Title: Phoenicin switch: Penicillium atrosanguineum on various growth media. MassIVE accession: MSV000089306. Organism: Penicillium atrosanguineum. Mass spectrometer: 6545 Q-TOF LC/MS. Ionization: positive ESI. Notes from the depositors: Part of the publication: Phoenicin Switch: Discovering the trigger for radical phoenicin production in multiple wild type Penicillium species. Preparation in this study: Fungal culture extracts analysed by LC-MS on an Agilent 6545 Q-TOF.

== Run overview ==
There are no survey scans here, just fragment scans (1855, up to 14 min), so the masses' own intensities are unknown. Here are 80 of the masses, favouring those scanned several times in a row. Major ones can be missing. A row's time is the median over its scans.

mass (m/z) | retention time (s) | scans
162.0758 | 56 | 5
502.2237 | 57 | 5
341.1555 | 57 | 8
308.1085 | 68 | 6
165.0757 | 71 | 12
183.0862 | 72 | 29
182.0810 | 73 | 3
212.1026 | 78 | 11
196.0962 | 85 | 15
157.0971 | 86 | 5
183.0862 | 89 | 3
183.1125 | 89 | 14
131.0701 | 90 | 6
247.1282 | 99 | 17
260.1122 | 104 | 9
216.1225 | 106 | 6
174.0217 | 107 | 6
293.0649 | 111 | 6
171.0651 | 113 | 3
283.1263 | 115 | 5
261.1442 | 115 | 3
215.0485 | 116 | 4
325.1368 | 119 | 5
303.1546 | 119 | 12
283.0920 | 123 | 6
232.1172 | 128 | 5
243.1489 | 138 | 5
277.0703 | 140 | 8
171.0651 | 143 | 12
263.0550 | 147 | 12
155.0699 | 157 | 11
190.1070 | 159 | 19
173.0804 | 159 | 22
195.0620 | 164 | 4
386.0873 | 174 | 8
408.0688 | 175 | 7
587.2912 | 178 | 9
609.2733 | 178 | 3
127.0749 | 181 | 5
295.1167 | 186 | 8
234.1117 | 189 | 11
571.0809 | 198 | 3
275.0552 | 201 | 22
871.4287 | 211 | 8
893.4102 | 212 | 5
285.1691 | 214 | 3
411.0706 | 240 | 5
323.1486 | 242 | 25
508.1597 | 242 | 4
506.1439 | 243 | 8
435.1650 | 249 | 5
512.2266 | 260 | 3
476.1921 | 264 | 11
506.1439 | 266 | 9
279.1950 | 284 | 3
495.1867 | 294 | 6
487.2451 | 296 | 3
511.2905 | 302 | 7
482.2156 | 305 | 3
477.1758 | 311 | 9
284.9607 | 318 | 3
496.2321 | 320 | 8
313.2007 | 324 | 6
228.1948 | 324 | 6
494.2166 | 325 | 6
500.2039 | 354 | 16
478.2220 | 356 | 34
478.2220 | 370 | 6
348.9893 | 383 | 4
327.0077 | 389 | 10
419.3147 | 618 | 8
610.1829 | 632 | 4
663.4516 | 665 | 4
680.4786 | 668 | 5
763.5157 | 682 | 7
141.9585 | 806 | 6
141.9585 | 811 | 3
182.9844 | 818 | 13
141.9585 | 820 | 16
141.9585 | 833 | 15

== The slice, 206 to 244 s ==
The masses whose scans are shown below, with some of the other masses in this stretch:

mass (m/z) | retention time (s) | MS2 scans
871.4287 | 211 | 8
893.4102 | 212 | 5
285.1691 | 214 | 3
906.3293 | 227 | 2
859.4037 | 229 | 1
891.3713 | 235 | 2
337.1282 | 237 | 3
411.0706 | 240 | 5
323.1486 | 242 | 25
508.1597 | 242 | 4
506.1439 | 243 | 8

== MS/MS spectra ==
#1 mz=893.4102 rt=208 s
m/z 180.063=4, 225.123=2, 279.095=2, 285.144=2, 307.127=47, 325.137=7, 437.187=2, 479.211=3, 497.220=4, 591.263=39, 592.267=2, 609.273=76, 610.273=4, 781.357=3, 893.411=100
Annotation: C39H62N6NaO16+; most likely C39H62N6O16 as [M+Na]+. No structure assigned. Confidence 0.93.
Assigned peaks: 180.063 C7H11NNaO3+; 893.411 precursor
Candidates for C39H62N6O16 [M+Na]+, with the chance of each: CC(=O)NC(CCCN(O)C(=O)C=C(C)CCOC(=O)C(CCCN(O)C(=O)C=C(C)CCOC(=O)C(CCCN(O)C(=O)C=C(C)CCO)NC(C)=O)NC(C)=O)C(=O)O (in silico): 0.22; something else: 0.78

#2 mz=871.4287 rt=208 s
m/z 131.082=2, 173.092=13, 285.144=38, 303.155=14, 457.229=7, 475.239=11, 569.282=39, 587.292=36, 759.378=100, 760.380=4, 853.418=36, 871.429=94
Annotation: Appears at about the same time as scan 1, and together they fit one molecule, C39H62N6O16, as [M+Na]+ there and [M+H]+ here. So this ion is probably C39H63N6O16+.
Assigned peaks: 173.092 C7H13N2O3+; 853.418 C39H61N6O15+ (H2O lost); 871.429 precursor
Candidates for C39H62N6O16 [M+H]+, with the chance of each: CC(=O)NC(CCCN(O)C(=O)C=C(C)CCOC(=O)C(CCCN(O)C(=O)C=C(C)CCOC(=O)C(CCCN(O)C(=O)C=C(C)CCO)NC(C)=O)NC(C)=O)C(=O)O (in silico): 0.22; something else: 0.78

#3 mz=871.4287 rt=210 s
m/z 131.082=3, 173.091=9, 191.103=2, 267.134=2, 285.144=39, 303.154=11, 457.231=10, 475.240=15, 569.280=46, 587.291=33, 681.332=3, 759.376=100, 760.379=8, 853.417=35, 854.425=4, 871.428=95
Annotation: Elutes with scan 1, and the two masses fit one molecule, C39H62N6O16, as [M+Na]+ there and [M+H]+ here. That would make the ion C39H63N6O16+.
Assigned peaks: 173.091 C7H13N2O3+; 303.154 C13H23N2O6+; 853.417 C39H61N6O15+ (H2O lost); 871.428 precursor
Candidates for C39H62N6O16 [M+H]+, with the chance of each: CC(=O)NC(CCCN(O)C(=O)C=C(C)CCOC(=O)C(CCCN(O)C(=O)C=C(C)CCOC(=O)C(CCCN(O)C(=O)C=C(C)CCO)NC(C)=O)NC(C)=O)C(=O)O (in silico): 0.22; something else: 0.78

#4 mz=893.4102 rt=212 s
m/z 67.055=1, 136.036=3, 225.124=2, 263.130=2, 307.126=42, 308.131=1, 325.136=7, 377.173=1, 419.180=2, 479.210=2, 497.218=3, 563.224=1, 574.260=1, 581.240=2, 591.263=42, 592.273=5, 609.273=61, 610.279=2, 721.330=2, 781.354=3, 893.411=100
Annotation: C39H62N6NaO16+; most likely C39H62N6O16 as [M+Na]+. No structure assigned. Confidence 0.92.
Assigned peaks: 136.036 C5H7NNaO2+; 781.354 C33H54N6NaO14+ (C6H8O2 lost); 893.411 precursor
Candidates for C39H62N6O16 [M+Na]+, with the chance of each: CC(=O)NC(CCCN(O)C(=O)C=C(C)CCOC(=O)C(CCCN(O)C(=O)C=C(C)CCOC(=O)C(CCCN(O)C(=O)C=C(C)CCO)NC(C)=O)NC(C)=O)C(=O)O (in silico): 0.22; something else: 0.78

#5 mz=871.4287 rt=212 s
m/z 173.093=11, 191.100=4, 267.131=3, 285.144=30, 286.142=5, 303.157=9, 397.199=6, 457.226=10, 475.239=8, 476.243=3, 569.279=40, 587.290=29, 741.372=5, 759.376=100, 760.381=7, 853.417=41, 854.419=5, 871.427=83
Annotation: Comes out with scan 1, and together they fit one molecule, C39H62N6O16, as [M+Na]+ there and [M+H]+ here. The ion is then C39H63N6O16+.
Assigned peaks: 173.093 C7H13N2O3+; 286.142 C17H20NO3+; 303.157 C14H19N6O2+; 853.417 C39H61N6O15+ (H2O lost); 871.427 precursor
Candidates for C39H62N6O16 [M+H]+, with the chance of each: CC(=O)NC(CCCN(O)C(=O)C=C(C)CCOC(=O)C(CCCN(O)C(=O)C=C(C)CCOC(=O)C(CCCN(O)C(=O)C=C(C)CCO)NC(C)=O)NC(C)=O)C(=O)O (in silico): 0.22; something else: 0.78

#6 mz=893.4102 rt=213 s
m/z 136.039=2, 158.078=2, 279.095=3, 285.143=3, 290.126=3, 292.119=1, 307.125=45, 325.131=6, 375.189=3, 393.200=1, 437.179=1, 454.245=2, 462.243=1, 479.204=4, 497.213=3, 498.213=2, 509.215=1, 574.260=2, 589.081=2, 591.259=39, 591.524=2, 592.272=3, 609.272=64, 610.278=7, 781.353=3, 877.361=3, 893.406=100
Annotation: C39H62N6NaO16+; most likely C39H62N6O16 as [M+Na]+. No structure assigned. Confidence 0.92.
Assigned peaks: 781.353 C36H53N4O15+ (C3H9N2NaO lost); 893.406 precursor
Candidates for C39H62N6O16 [M+Na]+, with the chance of each: CC(=O)NC(CCCN(O)C(=O)C=C(C)CCOC(=O)C(CCCN(O)C(=O)C=C(C)CCOC(=O)C(CCCN(O)C(=O)C=C(C)CCO)NC(C)=O)NC(C)=O)C(=O)O (in silico): 0.22; something else: 0.78

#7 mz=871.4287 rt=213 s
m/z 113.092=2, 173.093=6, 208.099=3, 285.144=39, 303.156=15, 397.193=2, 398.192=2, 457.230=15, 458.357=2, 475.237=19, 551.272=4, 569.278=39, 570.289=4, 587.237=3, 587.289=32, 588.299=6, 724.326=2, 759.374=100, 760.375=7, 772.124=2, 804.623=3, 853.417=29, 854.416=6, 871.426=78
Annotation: Comes out with scan 1, and the two masses fit one molecule, C39H62N6O16, as [M+Na]+ there and [M+H]+ here. The ion is then C39H63N6O16+.
Assigned peaks: 173.093 C7H13N2O3+; 853.417 C39H61N6O15+ (H2O lost); 871.426 precursor
Candidates for C39H62N6O16 [M+H]+, with the chance of each: CC(=O)NC(CCCN(O)C(=O)C=C(C)CCOC(=O)C(CCCN(O)C(=O)C=C(C)CCOC(=O)C(CCCN(O)C(=O)C=C(C)CCO)NC(C)=O)NC(C)=O)C(=O)O (in silico): 0.22; something else: 0.78

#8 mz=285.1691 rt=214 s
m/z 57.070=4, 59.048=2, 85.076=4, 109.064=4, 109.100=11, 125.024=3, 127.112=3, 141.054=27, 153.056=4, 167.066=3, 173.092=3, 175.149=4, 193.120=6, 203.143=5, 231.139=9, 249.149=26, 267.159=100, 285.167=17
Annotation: C15H25O5+; most likely C15H24O5 as [M+H]+. No structure assigned. Confidence 0.97.
Assigned peaks: 109.100 C8H13+ (C7H12O5 lost); 141.054 C7H9O3+ (C8H16O2 lost); 203.143 C14H19O+; 231.139 C15H19O2+ (3 H2O lost); 249.149 C15H21O3+ (2 H2O lost); 267.159 C15H23O4+ (H2O lost); 285.167 precursor
Candidates for C15H24O5 [M+H]+, with the chance of each: 6-(2,9-dihydroxynonyl)-4-hydroxy-3-methyl-2H-pyran-2-one, Cc1c(O)cc(CC(O)CCCCCCCO)oc1=O: 0.23; something else: 0.77

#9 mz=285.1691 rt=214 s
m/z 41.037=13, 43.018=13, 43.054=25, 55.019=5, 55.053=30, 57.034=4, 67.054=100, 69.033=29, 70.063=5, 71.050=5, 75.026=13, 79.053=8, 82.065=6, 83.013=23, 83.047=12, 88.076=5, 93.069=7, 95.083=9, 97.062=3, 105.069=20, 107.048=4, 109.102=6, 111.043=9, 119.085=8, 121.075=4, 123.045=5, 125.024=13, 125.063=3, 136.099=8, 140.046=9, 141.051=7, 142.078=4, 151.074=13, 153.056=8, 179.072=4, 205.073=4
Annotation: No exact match. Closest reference: a known compound, Cc1c(O)cc(CC(O)C(C)C(O)C(C)C)oc1=O ([M+H]+ 271.1540), shifted by +14.0157 (+CH2). Likely C15H24O5, observed as [M+H]+. The scaffold is a hypothesis.
Assigned peaks: 43.018 C2H3O+; 43.054 C3H7+; 55.019 C3H3O+; 55.053 C4H7+; 57.034 C3H5O+; 67.054 C5H7+; 69.033 C4H5O+; 71.050 C4H7O+; 79.053 C6H7+; 83.013 C4H3O2+; 93.069 C7H9+ (C8H16O5 lost); 105.069 C8H9+ (C7H16O5 lost); 109.102 C8H13+ (C7H12O5 lost); 111.043 C6H7O2+ (C9H18O3 lost); 119.085 C9H11+ (C6H14O5 lost); 123.045 C7H7O2+ (C8H18O3 lost); 125.024 C6H5O3+ (C9H20O2 lost)

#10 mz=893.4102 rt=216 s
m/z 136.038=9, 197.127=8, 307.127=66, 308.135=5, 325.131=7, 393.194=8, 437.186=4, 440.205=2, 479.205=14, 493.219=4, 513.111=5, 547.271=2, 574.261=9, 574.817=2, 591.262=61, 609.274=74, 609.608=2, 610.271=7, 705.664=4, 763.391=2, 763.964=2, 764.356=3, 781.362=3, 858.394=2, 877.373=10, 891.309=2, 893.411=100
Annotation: C39H62N6NaO16+; most likely C39H62N6O16 as [M+Na]+. No structure assigned. Confidence 0.90.
Assigned peaks: 136.038 C7H6NO2+; 893.411 precursor
Candidates for C39H62N6O16 [M+Na]+, with the chance of each: CC(=O)NC(CCCN(O)C(=O)C=C(C)CCOC(=O)C(CCCN(O)C(=O)C=C(C)CCOC(=O)C(CCCN(O)C(=O)C=C(C)CCO)NC(C)=O)NC(C)=O)C(=O)O (in silico): 0.22; something else: 0.78

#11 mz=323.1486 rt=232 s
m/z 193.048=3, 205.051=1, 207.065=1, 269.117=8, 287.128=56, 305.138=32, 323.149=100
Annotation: C17H23O6+; most likely C17H22O6 as [M+H]+. No structure assigned. Confidence 0.87.
Assigned peaks: 193.048 C10H9O4+ (C7H14O2 lost); 269.117 C17H17O3+ (3 H2O lost); 287.128 C17H19O4+ (2 H2O lost); 305.138 C17H21O5+ (H2O lost); 323.149 precursor

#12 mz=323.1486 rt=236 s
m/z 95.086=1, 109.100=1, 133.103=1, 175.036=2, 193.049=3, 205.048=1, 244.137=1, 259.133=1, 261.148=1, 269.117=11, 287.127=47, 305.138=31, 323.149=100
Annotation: C17H23O6+; most likely C17H22O6 as [M+H]+. No structure assigned. Confidence 0.87.
Assigned peaks: 193.049 C10H9O4+ (C7H14O2 lost); 269.117 C17H17O3+ (3 H2O lost); 287.127 C17H19O4+ (2 H2O lost); 305.138 C17H21O5+ (H2O lost); 323.149 precursor

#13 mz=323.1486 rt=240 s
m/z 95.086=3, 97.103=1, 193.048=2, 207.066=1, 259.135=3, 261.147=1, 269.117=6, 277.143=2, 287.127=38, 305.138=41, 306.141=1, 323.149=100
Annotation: C17H23O6+; most likely C17H22O6 as [M+H]+. No structure assigned. Confidence 0.87.
Assigned peaks: 95.086 C7H11+; 193.048 C10H9O4+ (C7H14O2 lost); 269.117 C17H17O3+ (3 H2O lost); 277.143 C16H21O4+ (CH2O2 lost); 287.127 C17H19O4+ (2 H2O lost); 305.138 C17H21O5+ (H2O lost); 323.149 precursor

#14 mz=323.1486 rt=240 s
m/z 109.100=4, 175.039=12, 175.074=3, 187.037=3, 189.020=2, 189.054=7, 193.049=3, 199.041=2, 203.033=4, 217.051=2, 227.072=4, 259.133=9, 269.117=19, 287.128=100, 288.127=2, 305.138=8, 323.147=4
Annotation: C17H23O6+; most likely C17H22O6 as [M+H]+. No structure assigned. Confidence 0.92.
Assigned peaks: 175.039 C10H7O3+ (C7H16O3 lost); 189.054 C11H9O3+ (C6H14O3 lost); 259.133 C16H19O3+ (CH2O2 + H2O lost); 269.117 C17H17O3+ (3 H2O lost); 287.128 C17H19O4+ (2 H2O lost); 305.138 C17H21O5+ (H2O lost); 323.147 precursor

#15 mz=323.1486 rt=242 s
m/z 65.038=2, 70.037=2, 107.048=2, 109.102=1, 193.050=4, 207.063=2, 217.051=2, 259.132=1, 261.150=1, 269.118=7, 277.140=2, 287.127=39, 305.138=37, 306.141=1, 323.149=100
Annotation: C17H23O6+; most likely C17H22O6 as [M+H]+. No structure assigned. Confidence 0.86.
Assigned peaks: 65.038 C5H5+; 107.048 C7H7O+; 193.050 C10H9O4+ (C7H14O2 lost); 269.118 C17H17O3+ (3 H2O lost); 287.127 C17H19O4+ (2 H2O lost); 305.138 C17H21O5+ (H2O lost); 323.149 precursor

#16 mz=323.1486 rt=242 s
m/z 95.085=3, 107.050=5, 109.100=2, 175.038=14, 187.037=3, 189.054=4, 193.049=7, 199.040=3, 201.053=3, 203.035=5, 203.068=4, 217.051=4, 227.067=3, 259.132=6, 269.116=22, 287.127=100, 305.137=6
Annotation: C17H23O6+; most likely C17H22O6 as [M+H]+. No structure assigned. Confidence 0.91.
Assigned peaks: 175.038 C10H7O3+ (C7H16O3 lost); 193.049 C10H9O4+ (C7H14O2 lost); 259.132 C16H19O3+ (CH2O2 + H2O lost); 269.116 C17H17O3+ (3 H2O lost); 287.127 C17H19O4+ (2 H2O lost); 305.137 C17H21O5+ (H2O lost)

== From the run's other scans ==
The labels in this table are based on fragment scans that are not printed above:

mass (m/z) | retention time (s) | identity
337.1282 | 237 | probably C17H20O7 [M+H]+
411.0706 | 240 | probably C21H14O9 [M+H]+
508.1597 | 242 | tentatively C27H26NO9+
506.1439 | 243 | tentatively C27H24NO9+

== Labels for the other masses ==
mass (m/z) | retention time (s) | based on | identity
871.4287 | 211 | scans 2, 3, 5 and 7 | probably C39H62N6O16 [M+H]+
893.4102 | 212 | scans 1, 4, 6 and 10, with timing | probably [M+Na]+ of the molecule that gives 871.4287 (C39H62N6O16)
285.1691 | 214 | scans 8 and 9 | probably C15H24O5 [M+H]+
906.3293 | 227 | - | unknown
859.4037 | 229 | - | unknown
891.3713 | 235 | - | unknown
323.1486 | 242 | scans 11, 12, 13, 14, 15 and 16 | probably C17H22O6 [M+H]+

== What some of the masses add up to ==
- At 211 s, 2 masses probably come from one molecule, C39H62N6O16: 871.4287 [M+H]+ and 893.4102 [M+Na]+.